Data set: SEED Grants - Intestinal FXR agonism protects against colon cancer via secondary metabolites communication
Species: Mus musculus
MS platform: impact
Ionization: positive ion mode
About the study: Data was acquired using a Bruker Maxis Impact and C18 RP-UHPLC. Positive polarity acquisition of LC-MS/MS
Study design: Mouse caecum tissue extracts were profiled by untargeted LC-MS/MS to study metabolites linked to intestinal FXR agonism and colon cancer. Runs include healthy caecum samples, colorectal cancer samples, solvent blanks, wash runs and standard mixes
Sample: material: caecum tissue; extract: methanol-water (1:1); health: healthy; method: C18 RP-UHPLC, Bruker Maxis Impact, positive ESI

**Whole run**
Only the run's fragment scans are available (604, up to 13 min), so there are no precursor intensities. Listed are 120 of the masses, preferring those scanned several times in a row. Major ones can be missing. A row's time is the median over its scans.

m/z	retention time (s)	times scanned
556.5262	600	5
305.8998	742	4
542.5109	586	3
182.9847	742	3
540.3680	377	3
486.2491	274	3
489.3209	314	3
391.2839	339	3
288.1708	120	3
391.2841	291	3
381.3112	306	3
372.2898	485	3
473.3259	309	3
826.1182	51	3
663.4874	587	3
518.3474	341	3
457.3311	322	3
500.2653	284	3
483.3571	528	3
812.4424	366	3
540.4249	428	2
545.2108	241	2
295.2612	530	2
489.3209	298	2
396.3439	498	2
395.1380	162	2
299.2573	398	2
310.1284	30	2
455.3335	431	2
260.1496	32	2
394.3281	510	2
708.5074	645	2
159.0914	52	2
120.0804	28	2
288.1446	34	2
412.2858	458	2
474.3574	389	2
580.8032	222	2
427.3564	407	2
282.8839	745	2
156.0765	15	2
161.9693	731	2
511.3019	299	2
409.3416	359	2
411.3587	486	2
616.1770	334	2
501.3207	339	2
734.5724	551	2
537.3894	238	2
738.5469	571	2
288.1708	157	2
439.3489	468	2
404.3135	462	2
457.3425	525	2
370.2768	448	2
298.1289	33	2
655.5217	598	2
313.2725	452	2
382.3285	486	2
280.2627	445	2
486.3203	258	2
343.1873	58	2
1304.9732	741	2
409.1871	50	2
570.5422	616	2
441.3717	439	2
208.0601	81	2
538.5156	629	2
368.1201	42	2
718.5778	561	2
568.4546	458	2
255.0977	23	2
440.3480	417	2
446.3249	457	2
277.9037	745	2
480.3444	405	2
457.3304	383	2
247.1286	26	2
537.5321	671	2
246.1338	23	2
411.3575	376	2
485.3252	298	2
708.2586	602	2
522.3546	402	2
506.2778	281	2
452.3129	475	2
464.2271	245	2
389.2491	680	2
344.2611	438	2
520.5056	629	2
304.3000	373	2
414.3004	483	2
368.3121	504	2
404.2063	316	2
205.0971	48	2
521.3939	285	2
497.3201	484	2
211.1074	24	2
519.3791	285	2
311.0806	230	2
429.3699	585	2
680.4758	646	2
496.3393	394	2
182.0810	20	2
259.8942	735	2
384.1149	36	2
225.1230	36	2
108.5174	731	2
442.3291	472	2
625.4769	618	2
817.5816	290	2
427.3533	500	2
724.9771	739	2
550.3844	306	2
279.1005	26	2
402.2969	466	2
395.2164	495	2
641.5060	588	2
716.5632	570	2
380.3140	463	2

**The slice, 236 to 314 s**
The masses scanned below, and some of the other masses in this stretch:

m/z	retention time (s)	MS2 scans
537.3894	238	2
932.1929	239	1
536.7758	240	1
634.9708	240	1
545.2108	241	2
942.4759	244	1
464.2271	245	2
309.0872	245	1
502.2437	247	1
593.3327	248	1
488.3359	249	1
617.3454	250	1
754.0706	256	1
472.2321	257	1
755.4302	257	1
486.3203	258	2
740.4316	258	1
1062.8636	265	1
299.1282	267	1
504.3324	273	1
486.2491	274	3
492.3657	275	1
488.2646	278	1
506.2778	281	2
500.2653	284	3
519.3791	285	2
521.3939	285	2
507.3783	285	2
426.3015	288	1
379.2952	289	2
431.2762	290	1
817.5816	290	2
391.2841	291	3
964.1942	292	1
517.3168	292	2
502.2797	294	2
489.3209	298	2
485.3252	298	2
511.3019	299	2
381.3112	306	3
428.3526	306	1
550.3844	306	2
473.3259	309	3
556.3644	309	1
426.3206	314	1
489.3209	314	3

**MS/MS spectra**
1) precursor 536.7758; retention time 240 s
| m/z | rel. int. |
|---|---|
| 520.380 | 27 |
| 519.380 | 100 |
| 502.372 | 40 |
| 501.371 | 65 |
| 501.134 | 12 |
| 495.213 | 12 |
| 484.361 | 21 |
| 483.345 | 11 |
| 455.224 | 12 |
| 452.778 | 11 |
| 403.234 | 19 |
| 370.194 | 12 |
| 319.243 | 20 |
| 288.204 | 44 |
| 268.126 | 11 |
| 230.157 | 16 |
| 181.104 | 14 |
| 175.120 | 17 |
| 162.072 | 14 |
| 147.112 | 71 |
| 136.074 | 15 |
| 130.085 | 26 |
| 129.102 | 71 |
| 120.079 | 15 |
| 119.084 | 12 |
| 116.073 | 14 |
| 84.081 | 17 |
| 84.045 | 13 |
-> Low-mass fragments fit 147.112 C6H15N2O2+, 84.081 C5H10N+, 84.045 C4H6NO+. Often a marker: 84.081 (lysine or pipecolate immonium); isomers are possible.

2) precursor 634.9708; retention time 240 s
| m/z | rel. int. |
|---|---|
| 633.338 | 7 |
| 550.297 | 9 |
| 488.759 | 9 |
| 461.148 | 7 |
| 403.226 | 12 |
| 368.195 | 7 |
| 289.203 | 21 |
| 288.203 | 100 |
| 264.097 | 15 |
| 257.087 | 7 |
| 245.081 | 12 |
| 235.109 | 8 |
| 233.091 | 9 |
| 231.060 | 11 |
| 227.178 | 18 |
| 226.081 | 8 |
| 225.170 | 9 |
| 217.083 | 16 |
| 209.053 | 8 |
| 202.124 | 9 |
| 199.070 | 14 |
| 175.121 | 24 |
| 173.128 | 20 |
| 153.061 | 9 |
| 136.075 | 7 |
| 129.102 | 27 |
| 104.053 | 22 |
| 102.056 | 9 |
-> Low-mass fragments fit 102.056 C4H8NO2+.

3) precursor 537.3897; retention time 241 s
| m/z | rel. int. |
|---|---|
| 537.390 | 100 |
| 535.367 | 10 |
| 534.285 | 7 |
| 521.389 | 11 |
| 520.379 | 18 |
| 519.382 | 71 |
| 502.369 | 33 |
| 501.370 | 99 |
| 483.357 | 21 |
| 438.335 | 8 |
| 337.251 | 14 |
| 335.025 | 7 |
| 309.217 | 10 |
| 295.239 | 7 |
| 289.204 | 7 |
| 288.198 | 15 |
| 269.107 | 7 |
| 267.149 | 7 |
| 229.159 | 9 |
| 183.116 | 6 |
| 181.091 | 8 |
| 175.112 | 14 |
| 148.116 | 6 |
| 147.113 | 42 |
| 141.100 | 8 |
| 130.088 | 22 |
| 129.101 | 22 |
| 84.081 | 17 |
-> C30H53N2O6+; most likely C30H52N2O6 as [M+H]+. No structure assigned. Likely class: Steroids and steroid derivatives.
Assigned peaks:
537.390 C30H53N2O6+ precursor
519.382 C30H51N2O5+
501.370 C30H49N2O4+
483.357 C30H47N2O3+
438.335 C29H44NO2+
309.217 C17H29N2O3+
267.149 C17H19N2O+
229.159 C16H21O+
183.116 C14H15+
175.112 C12H15O+
147.113 C6H15N2O2+
129.101 C6H13N2O+
84.081 C5H10N+

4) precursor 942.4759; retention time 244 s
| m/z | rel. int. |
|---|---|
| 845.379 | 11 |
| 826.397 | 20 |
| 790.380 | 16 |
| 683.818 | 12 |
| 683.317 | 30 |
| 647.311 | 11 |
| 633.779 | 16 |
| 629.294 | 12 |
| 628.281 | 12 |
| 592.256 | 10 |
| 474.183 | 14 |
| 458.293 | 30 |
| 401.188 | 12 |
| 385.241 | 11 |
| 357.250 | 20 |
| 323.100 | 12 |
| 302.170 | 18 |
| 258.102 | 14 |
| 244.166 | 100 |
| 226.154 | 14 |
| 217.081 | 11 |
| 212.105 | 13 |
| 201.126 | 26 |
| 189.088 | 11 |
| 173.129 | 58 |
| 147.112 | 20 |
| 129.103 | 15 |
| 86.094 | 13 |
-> Low-mass fragments fit 147.112 C6H15N2O2+, 129.103 C6H13N2O+.

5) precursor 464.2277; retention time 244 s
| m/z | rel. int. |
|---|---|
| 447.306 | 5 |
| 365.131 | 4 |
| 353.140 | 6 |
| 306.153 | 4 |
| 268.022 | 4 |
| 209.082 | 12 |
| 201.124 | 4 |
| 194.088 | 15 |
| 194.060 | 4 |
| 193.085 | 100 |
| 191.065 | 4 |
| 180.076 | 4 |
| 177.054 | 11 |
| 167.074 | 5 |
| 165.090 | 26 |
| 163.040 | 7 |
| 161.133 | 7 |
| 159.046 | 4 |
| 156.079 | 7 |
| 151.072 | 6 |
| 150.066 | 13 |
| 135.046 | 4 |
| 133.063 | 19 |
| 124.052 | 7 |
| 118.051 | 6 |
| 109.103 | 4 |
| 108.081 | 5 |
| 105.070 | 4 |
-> C24H34NO8+; most likely C24H30O8 as [M+NH4]+. No structure assigned.
Assigned peaks:
306.153 C13H24NO7+
209.082 C11H13O4+
194.060 C13H8NO+
193.085 C11H13O3+
177.054 C10H9O3+
165.090 C10H13O2+
163.040 C9H7O3+
161.133 C12H17+
150.066 C9H10O2+•
105.070 C8H9+
Chance of each structure for C24H30O8 [M+NH4]+:
C=CCc1cc(OC)c(OC(C)C(OC(C)=O)c2cc(OC)c(O)c(OC)c2)c(OC)c1 (in silico), p=0.08
C=CCc1cc(OC)c(OC(C)C(OC(C)=O)c2cc(O)c(OC)c(OC)c2)c(OC)c1 (in silico), p=0.05
not listed, p=0.87

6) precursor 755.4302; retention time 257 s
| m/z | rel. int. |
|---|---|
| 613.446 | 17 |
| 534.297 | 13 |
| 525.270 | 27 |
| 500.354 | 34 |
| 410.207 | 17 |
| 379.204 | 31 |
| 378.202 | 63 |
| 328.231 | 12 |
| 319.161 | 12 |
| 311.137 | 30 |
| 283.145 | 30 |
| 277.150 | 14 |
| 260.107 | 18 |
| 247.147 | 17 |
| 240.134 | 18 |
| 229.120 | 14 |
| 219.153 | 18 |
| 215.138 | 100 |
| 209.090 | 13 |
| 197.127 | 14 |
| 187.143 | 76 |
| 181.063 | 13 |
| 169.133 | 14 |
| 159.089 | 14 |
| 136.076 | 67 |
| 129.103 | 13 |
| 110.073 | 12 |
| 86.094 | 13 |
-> Low-mass fragments fit 129.103 C6H13N2O+.

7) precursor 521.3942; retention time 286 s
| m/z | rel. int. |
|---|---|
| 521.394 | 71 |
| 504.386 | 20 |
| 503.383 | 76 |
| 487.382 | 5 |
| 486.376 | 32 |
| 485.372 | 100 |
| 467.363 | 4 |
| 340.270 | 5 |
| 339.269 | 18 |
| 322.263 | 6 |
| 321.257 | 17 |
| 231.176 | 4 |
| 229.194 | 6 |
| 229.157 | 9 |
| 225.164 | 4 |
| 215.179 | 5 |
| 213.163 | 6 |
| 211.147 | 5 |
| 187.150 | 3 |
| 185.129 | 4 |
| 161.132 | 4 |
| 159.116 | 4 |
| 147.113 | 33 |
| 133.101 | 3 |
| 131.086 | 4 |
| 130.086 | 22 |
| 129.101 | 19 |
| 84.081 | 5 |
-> [M+H]+, C30H52N2O5, CC(CCC(=O)NC(CCCCN)C(=O)O)C1CCC2C3CCC4CC(O)CCC4(C)C3CC(O)C12C, Lys-DCA [level 2] Could also be Lys-HDCA (CC(CCC(=O)NC(CCCCN)C(=O)O)C1CCC2C3CC(O)C4CC(O)CCC4(C)C3CCC12C).
Assigned peaks:
521.394 C30H53N2O5+ precursor
503.383 C30H51N2O4+
485.372 C30H49N2O3+
467.363 C30H47N2O2+
229.194 C17H25+
229.157 C16H21O+
225.164 C17H21+
215.179 C16H23+
213.163 C16H21+
211.147 C16H19+
161.132 C12H17+
159.116 C12H15+
147.113 C6H15N2O2+
133.101 C10H13+
131.086 C10H11+
130.086 C6H12NO2+
129.101 C6H13N2O+
84.081 C5H10N+

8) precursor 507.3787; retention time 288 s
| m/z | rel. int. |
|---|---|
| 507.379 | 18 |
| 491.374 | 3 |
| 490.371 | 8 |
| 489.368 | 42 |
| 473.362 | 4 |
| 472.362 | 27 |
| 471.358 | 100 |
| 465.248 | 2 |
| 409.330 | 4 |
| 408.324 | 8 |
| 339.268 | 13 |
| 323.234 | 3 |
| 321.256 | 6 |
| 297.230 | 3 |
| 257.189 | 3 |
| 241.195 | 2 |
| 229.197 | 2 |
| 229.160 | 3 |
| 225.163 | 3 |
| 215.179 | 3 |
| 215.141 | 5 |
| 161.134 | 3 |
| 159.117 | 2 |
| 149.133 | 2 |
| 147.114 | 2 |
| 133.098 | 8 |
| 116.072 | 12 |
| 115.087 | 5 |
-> C29H51N2O5+; most likely C29H50N2O5 as [M+H]+. No structure assigned. Likely class: Steroids and steroid derivatives.
Assigned peaks:
507.379 C29H51N2O5+ precursor
489.368 C29H49N2O4+
471.358 C29H47N2O3+
408.324 C28H42NO+
215.141 C15H19O+
115.087 C5H11N2O+
Chance of each structure for C29H50N2O5 [M+H]+:
CC(CCC(=O)NCCCC(N)C(=O)O)C1CCC2C3CC(O)C4CC(O)CCC4(C)C3CCC12C (in silico), p=0.05
Ornithine-DCA, CC(CCC(=O)NC(CCCN)C(=O)O)C1CCC2C3CCC4CC(O)CCC4(C)C3CC(O)C12C (in silico), p=0.03
CC(CCC(=O)NCCCC(N)C(=O)O)C1CCC2C3CCC4CC(O)CCC4(C)C3CC(O)C12C (in silico), p=0.03
not listed, p=0.89

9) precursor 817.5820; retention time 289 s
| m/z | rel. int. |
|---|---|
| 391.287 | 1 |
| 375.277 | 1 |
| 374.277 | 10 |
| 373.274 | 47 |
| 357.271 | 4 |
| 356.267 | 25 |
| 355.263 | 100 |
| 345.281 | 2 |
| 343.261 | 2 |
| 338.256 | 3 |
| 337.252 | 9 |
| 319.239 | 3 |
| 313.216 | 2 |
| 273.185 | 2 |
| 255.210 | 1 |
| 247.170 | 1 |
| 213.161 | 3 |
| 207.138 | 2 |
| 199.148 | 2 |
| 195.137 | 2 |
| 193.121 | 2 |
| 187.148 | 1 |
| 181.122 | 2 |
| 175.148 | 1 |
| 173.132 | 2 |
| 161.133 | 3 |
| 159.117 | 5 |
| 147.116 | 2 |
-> Composition C48H81O10+; not identified further.
Assigned peaks:
373.274 C24H37O3+
355.263 C24H35O2+
337.252 C24H33O+
159.117 C12H15+

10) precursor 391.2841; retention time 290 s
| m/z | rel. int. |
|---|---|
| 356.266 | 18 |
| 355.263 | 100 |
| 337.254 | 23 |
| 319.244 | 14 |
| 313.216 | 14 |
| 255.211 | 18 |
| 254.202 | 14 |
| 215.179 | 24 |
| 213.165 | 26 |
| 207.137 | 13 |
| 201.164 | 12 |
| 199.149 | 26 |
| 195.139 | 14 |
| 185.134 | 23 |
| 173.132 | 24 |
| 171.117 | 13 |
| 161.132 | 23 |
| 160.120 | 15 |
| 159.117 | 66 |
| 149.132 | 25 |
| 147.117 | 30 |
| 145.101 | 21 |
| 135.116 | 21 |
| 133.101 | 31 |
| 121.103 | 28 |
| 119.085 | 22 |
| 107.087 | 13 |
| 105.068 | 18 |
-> C24H39O4+; most likely C24H38O4 as [M+H]+. No structure assigned. Likely class: Steroids and steroid derivatives.
Assigned peaks:
355.263 C24H35O2+
313.216 C21H29O2+
255.211 C19H27+
254.202 C19H26+•
215.179 C16H23+
213.165 C16H21+
207.137 C13H19O2+
201.164 C15H21+
199.149 C15H19+
173.132 C13H17+
171.117 C13H15+
161.132 C12H17+
159.117 C12H15+
149.132 C11H17+
147.117 C11H15+
145.101 C11H13+
135.116 C10H15+
133.101 C10H13+
119.085 C9H11+
Chance of each structure:
CC(CCC(=O)O)C1CCC2C3CC(=O)C4CC(O)CCC4(C)C3CCC12C as [M+H]+, p=0.16
3beta,7beta-Dihydroxychol-5-en-24-oic Acid, CC(CCC(=O)O)C1CCC2C3C(O)C=C4CC(O)CCC4(C)C3CCC12C as [M+H]+, p=0.06
Muricholic acid, CC(CCC(=O)O)C1CCC2C3C(O)C(O)C4CC(O)CCC4(C)C3CCC12C as [M+H-H2O]+, p=0.04
12alpha-hydroxy-3-oxo-5beta-cholan-24-oate, CC(CCC(=O)O)C1CCC2C3CCC4CC(=O)CCC4(C)C3CC(O)C12C as [M+H]+, p=0.04
not listed, p=0.70

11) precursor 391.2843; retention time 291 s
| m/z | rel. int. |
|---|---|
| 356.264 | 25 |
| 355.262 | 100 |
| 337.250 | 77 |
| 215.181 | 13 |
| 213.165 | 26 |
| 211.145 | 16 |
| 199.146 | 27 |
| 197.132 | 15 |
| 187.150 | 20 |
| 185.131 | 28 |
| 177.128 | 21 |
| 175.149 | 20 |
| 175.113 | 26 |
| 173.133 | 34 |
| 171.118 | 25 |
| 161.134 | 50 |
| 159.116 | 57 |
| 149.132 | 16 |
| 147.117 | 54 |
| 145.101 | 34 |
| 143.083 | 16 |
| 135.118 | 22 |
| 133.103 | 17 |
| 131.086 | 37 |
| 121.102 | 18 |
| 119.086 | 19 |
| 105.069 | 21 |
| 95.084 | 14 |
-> C24H39O4+; most likely C24H38O4 as [M+H]+. No structure assigned.
Assigned peaks:
355.262 C24H35O2+
337.250 C24H33O+
199.146 C15H19+
197.132 C15H17+
185.131 C14H17+
177.128 C12H17O+
173.133 C13H17+
159.116 C12H15+
149.132 C11H17+
147.117 C11H15+
145.101 C11H13+
131.086 C10H11+
119.086 C9H11+
105.069 C8H9+
Chance of each structure:
CC(CCC(=O)O)C1CCC2C3CC(=O)C4CC(O)CCC4(C)C3CCC12C as [M+H]+, p=0.16
3beta,7beta-Dihydroxychol-5-en-24-oic Acid, CC(CCC(=O)O)C1CCC2C3C(O)C=C4CC(O)CCC4(C)C3CCC12C as [M+H]+, p=0.06
Muricholic acid, CC(CCC(=O)O)C1CCC2C3C(O)C(O)C4CC(O)CCC4(C)C3CCC12C as [M+H-H2O]+, p=0.04
12alpha-hydroxy-3-oxo-5beta-cholan-24-oate, CC(CCC(=O)O)C1CCC2C3CCC4CC(=O)CCC4(C)C3CC(O)C12C as [M+H]+, p=0.04
not listed, p=0.70

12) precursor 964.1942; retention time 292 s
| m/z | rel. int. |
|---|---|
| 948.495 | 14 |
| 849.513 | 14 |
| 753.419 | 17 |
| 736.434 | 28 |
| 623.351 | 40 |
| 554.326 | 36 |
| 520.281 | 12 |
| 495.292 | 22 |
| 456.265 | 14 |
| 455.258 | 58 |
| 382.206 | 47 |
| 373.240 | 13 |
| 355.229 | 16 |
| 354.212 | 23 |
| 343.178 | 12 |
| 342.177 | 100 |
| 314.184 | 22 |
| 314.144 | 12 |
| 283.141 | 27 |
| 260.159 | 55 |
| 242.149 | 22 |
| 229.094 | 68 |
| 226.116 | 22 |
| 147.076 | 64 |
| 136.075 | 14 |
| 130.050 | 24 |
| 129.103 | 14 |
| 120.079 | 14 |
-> Low-mass fragments fit 130.050 C5H8NO3+, 129.103 C6H13N2O+.

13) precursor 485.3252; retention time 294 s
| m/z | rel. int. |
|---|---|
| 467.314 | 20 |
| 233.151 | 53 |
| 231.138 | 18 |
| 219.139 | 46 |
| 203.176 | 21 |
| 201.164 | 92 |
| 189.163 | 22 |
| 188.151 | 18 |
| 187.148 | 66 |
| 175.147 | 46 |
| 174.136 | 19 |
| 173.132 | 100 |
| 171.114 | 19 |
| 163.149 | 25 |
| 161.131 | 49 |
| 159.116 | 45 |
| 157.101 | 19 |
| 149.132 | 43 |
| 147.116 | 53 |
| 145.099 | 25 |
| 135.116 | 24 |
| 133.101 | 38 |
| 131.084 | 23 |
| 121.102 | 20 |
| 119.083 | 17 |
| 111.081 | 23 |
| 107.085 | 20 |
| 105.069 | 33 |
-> Level 3: related to the [M+H]+ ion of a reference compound, C=C(C)C1CCC2(C(=O)O)CCC3(C)C(CCC4C5(C)CCC(=O)C(C)(C)C5C(O)CC43C)C12, with +O -H2 (+13.9793 Da). 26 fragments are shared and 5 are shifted. Ion C30H45O5+, neutral C30H44O5. The scaffold is a hypothesis.
Assigned peaks:
467.314 C30H43O4+
231.138 C15H19O2+
201.164 C15H21+
189.163 C14H21+
187.148 C14H19+
175.147 C13H19+
173.132 C13H17+
161.131 C12H17+
159.116 C12H15+
157.101 C12H13+
149.132 C11H17+
147.116 C11H15+
135.116 C10H15+
133.101 C10H13+
131.084 C10H11+
121.102 C9H13+
107.085 C8H11+
105.069 C8H9+

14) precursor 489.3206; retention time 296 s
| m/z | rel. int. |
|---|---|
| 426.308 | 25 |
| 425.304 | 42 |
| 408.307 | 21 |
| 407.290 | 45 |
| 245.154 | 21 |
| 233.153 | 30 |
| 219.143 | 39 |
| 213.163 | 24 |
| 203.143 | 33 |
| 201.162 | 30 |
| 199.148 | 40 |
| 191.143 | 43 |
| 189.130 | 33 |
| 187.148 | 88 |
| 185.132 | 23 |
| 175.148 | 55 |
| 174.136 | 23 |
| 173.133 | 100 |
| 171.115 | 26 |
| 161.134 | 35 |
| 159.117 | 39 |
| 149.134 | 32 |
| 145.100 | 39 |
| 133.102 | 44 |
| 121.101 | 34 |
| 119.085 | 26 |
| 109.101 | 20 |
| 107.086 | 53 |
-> C29H45O6+; most likely C29H44O6 as [M+H]+. No structure assigned.
Assigned peaks:
425.304 C28H41O3+
245.154 C16H21O2+
233.153 C15H21O2+
213.163 C16H21+
203.143 C14H19O+
201.162 C15H21+
199.148 C15H19+
191.143 C13H19O+
187.148 C14H19+
185.132 C14H17+
175.148 C13H19+
173.133 C13H17+
159.117 C12H15+
145.100 C11H13+
121.101 C9H13+
119.085 C9H11+
109.101 C8H13+
107.086 C8H11+
Chance of each structure for C29H44O6 [M+H]+:
CC1(C)CCC2(C(=O)O)CCC3=C(CCC4C3(C)CCC3C4(C)CC(O)C(O)C3(C)C(=O)O)C2C1, p=0.16
not listed, p=0.84

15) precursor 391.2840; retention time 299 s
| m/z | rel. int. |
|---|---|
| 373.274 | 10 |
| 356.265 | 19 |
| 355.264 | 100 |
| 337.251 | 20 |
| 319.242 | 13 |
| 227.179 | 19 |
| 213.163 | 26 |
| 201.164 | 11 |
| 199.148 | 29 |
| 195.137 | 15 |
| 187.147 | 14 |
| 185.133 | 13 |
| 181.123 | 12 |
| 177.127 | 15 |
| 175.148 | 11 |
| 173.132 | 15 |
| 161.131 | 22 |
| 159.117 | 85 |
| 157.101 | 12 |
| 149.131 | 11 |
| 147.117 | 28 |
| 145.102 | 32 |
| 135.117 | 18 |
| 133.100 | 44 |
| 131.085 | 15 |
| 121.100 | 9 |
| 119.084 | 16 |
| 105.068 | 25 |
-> C24H39O4+; most likely C24H38O4 as [M+H]+. No structure assigned. Likely class: Steroids and steroid derivatives.
Assigned peaks:
373.274 C24H37O3+
355.264 C24H35O2+
337.251 C24H33O+
319.242 C24H31+
227.179 C17H23+
213.163 C16H21+
201.164 C15H21+
199.148 C15H19+
195.137 C12H19O2+
187.147 C14H19+
185.133 C14H17+
181.123 C11H17O2+
177.127 C12H17O+
175.148 C13H19+
173.132 C13H17+
161.131 C12H17+
159.117 C12H15+
157.101 C12H13+
149.131 C11H17+
147.117 C11H15+
145.102 C11H13+
135.117 C10H15+
133.100 C10H13+
131.085 C10H11+
121.100 C9H13+
119.084 C9H11+
105.068 C8H9+
Chance of each structure:
CC(CCC(=O)O)C1CCC2C3CC(=O)C4CC(O)CCC4(C)C3CCC12C as [M+H]+, p=0.16
3beta,7beta-Dihydroxychol-5-en-24-oic Acid, CC(CCC(=O)O)C1CCC2C3C(O)C=C4CC(O)CCC4(C)C3CCC12C as [M+H]+, p=0.06
Muricholic acid, CC(CCC(=O)O)C1CCC2C3C(O)C(O)C4CC(O)CCC4(C)C3CCC12C as [M+H-H2O]+, p=0.04
12alpha-hydroxy-3-oxo-5beta-cholan-24-oate, CC(CCC(=O)O)C1CCC2C3CCC4CC(=O)CCC4(C)C3CC(O)C12C as [M+H]+, p=0.04
not listed, p=0.70

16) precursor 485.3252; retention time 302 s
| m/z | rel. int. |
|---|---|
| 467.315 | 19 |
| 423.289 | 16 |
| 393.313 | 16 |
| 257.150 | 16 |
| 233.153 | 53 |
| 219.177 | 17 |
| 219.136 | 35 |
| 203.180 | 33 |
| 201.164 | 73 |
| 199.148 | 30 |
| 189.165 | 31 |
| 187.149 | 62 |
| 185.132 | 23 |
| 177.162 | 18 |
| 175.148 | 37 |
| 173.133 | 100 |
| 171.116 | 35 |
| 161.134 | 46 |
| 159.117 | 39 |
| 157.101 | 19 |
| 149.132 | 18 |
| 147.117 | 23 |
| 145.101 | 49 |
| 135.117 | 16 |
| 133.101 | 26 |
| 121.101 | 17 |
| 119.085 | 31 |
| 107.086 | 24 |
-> C30H45O5+; most likely C30H44O5 as [M+H]+. No structure assigned. Likely class: Prenol lipids.
Assigned peaks:
467.315 C30H43O4+
423.289 C28H39O3+
393.313 C28H41O+
233.153 C15H21O2+
203.180 C15H23+
201.164 C15H21+
199.148 C15H19+
187.149 C14H19+
185.132 C14H17+
177.162 C13H21+
175.148 C13H19+
173.133 C13H17+
171.116 C13H15+
159.117 C12H15+
157.101 C12H13+
149.132 C11H17+
147.117 C11H15+
145.101 C11H13+
135.117 C10H15+
133.101 C10H13+
121.101 C9H13+
119.085 C9H11+
107.086 C8H11+

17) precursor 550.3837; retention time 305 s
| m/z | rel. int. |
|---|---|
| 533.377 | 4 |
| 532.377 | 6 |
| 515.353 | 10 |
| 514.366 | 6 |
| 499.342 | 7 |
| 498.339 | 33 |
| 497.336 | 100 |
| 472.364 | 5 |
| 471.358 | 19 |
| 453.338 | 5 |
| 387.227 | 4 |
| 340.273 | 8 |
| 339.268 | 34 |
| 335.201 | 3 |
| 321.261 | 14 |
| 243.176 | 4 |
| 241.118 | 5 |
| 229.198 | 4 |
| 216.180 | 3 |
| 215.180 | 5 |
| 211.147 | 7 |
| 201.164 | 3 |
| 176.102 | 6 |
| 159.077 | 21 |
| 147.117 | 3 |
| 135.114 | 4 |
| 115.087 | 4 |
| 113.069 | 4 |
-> Putatively Citrulline-DCA (C30H51N3O6, [M+H]+): C1CC2C(CC(O)C3(C)C(C(C)CCC(=O)NC(CCCNC(N)=O)C(=O)O)CCC23)C2(C)CCC(O)CC12 The isomer Citrulline-UDCA (CC(CCC(=O)NC(CCCNC(N)=O)C(=O)O)C1CCC2C3C(O)CC4CC(O)CCC4(C)C3CCC12C) fits about as well.
Assigned peaks:
532.377 C30H50N3O5+
514.366 C30H48N3O4+
497.336 C30H45N2O4+
471.358 C29H47N2O3+
339.268 C24H35O+
241.118 C11H17N2O4+
215.180 C16H23+
211.147 C16H19+
201.164 C15H21+
176.102 C6H14N3O3+
159.077 C9H9N3+•
147.117 C11H15+
115.087 C5H11N2O+

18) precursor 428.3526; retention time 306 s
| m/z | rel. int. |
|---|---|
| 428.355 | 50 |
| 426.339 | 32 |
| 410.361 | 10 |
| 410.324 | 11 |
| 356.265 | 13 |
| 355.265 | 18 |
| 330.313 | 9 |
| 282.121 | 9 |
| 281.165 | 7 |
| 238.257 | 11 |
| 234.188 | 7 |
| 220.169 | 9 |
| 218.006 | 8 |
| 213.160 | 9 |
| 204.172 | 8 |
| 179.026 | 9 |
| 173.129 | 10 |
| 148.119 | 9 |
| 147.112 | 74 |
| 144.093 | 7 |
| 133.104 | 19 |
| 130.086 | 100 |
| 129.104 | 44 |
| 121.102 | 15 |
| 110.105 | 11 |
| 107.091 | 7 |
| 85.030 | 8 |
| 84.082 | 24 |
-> Low-mass fragments fit 147.112 C6H15N2O2+, 121.102 C9H13+.

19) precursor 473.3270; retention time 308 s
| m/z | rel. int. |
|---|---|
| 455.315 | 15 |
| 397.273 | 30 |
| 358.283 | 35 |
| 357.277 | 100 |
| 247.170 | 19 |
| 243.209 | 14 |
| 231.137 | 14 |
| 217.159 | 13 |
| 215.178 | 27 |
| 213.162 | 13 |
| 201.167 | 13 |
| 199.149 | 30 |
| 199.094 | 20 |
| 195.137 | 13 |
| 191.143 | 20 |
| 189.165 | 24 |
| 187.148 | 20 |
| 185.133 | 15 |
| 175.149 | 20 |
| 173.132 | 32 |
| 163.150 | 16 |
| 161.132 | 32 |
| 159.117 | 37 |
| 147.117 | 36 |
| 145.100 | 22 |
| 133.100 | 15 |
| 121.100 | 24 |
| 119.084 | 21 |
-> Composition C29H45O5+; not identified further.
Assigned peaks:
455.315 C29H43O4+
397.273 C26H37O3+
357.277 C24H37O2+
247.170 C16H23O2+
243.209 C18H27+
231.137 C15H19O2+
217.159 C15H21O+
215.178 C16H23+
213.162 C16H21+
199.094 C10H15O4+
195.137 C12H19O2+
191.143 C13H19O+
189.165 C14H21+
187.148 C14H19+
185.133 C14H17+
173.132 C13H17+
161.132 C12H17+
159.117 C12H15+
147.117 C11H15+
145.100 C11H13+
133.100 C10H13+
121.100 C9H13+

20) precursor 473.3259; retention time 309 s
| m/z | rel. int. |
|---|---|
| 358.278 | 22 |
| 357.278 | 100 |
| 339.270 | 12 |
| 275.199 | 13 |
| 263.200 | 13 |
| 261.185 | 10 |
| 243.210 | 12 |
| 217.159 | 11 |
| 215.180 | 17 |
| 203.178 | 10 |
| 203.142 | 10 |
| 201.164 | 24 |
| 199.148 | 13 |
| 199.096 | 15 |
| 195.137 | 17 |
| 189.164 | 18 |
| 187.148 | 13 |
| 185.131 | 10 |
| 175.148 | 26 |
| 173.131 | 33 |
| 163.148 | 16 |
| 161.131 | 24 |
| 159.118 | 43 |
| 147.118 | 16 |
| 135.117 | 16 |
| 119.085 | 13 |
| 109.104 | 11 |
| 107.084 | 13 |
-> Composition C29H45O5+; not identified further.
Assigned peaks:
357.278 C24H37O2+
275.199 C18H27O2+
263.200 C17H27O2+
261.185 C17H25O2+
243.210 C18H27+
217.159 C15H21O+
215.180 C16H23+
203.178 C15H23+
203.142 C14H19O+
201.164 C15H21+
199.148 C15H19+
199.096 C10H15O4+
195.137 C12H19O2+
189.164 C14H21+
187.148 C14H19+
185.131 C14H17+
175.148 C13H19+
173.131 C13H17+
163.148 C12H19+
161.131 C12H17+
147.118 C11H15+
135.117 C10H15+
119.085 C9H11+
107.084 C8H11+

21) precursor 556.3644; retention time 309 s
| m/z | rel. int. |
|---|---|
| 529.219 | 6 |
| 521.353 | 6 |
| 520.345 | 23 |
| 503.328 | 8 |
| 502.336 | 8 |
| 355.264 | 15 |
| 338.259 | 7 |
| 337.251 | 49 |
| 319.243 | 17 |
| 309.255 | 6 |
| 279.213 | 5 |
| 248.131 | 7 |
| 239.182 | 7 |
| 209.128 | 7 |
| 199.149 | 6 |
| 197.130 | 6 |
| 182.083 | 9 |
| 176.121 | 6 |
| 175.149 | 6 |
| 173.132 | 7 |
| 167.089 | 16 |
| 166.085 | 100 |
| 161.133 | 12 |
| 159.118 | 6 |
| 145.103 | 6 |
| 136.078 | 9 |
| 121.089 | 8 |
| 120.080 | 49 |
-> [M+H]+ of C33H49NO6: Phe-CA, CC(CCC(=O)NC(Cc1ccccc1)C(=O)O)C1CCC2C3C(O)CC4CC(O)CCC4(C)C3CC(O)C12C, or an isomer much like it. Likely class: Steroids and steroid derivatives.
Assigned peaks:
355.264 C24H35O2+
337.251 C24H33O+
319.243 C24H31+
309.255 C23H33+
199.149 C15H19+
175.149 C13H19+
173.132 C13H17+
166.085 C9H12NO2+
161.133 C12H17+
159.118 C12H15+
120.080 C8H10N+
Chance of each structure for C33H49NO6 [M+H]+:
Phe-CA, CC(CCC(=O)NC(Cc1ccccc1)C(=O)O)C1CCC2C3C(O)CC4CC(O)CCC4(C)C3CC(O)C12C, p=0.10
Phe-gMCA, CC(CCC(=O)NC(Cc1ccccc1)C(=O)O)C1CCC2C3C(O)C(O)C4CC(O)CCC4(C)C3CCC12C (in silico), p=0.03
not listed, p=0.87

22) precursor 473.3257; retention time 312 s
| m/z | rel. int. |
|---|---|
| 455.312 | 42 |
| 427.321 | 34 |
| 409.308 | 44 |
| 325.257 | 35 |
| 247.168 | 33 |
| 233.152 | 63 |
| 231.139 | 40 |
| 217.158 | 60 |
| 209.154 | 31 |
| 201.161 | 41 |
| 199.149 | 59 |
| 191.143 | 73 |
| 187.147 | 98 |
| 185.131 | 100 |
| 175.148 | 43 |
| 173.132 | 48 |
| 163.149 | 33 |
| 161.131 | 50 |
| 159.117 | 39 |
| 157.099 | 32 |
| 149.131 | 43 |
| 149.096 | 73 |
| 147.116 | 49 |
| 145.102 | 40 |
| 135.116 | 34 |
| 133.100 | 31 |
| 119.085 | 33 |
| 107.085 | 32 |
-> C29H45O5+; most likely C29H44O5 as [M+H]+. No structure assigned.
Assigned peaks:
455.312 C29H43O4+
427.321 C28H43O3+
409.308 C28H41O2+
247.168 C16H23O2+
233.152 C15H21O2+
231.139 C15H19O2+
217.158 C15H21O+
209.154 C13H21O2+
199.149 C15H19+
191.143 C13H19O+
187.147 C14H19+
185.131 C14H17+
175.148 C13H19+
173.132 C13H17+
163.149 C12H19+
161.131 C12H17+
159.117 C12H15+
149.131 C11H17+
149.096 C10H13O+
147.116 C11H15+
145.102 C11H13+
135.116 C10H15+
133.100 C10H13+
119.085 C9H11+
107.085 C8H11+

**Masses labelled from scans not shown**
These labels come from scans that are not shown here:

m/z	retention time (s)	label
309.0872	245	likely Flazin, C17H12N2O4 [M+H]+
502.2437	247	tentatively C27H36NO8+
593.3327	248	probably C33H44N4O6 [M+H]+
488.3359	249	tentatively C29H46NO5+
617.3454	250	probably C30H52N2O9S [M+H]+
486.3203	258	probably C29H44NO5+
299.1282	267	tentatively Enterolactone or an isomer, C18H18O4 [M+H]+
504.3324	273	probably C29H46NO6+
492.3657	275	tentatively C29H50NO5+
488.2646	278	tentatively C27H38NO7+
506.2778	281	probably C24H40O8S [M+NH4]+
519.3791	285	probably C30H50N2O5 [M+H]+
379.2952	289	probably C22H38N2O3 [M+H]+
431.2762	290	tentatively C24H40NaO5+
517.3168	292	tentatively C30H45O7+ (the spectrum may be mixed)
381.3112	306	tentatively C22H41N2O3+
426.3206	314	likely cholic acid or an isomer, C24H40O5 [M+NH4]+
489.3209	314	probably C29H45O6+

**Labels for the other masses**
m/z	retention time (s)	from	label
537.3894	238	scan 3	probably C30H52N2O6 [M+H]+
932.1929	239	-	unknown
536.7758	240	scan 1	unknown
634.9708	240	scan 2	unknown
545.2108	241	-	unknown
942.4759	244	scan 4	unknown
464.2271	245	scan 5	probably C24H30O8 [M+NH4]+
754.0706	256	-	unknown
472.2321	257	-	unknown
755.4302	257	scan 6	unknown
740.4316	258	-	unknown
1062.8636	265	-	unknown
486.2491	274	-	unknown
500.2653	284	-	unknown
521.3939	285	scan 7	putatively Lys-DCA or an isomer, C30H52N2O5 [M+H]+
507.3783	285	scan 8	probably C29H50N2O5 [M+H]+
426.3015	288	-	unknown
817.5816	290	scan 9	C48H81O10+
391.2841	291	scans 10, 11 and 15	probably C24H38O4 [M+H]+
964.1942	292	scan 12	unknown
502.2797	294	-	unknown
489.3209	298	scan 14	probably C29H44O6 [M+H]+
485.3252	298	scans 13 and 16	probably C30H44O5 [M+H]+
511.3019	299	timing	probably [M+Na]+ of the molecule that gives 489.3209 (C29H44O6)
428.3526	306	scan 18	unknown
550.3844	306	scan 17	putatively Citrulline-DCA or an isomer, C30H51N3O6 [M+H]+
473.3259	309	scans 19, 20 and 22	probably C29H44O5 [M+H]+
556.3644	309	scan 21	Phe-CA or an isomer, C33H49NO6 [M+H]+

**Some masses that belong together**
- At 298 s, 2 masses probably come from one molecule, C29H44O6: 489.3209 [M+H]+ and 511.3019 [M+Na]+.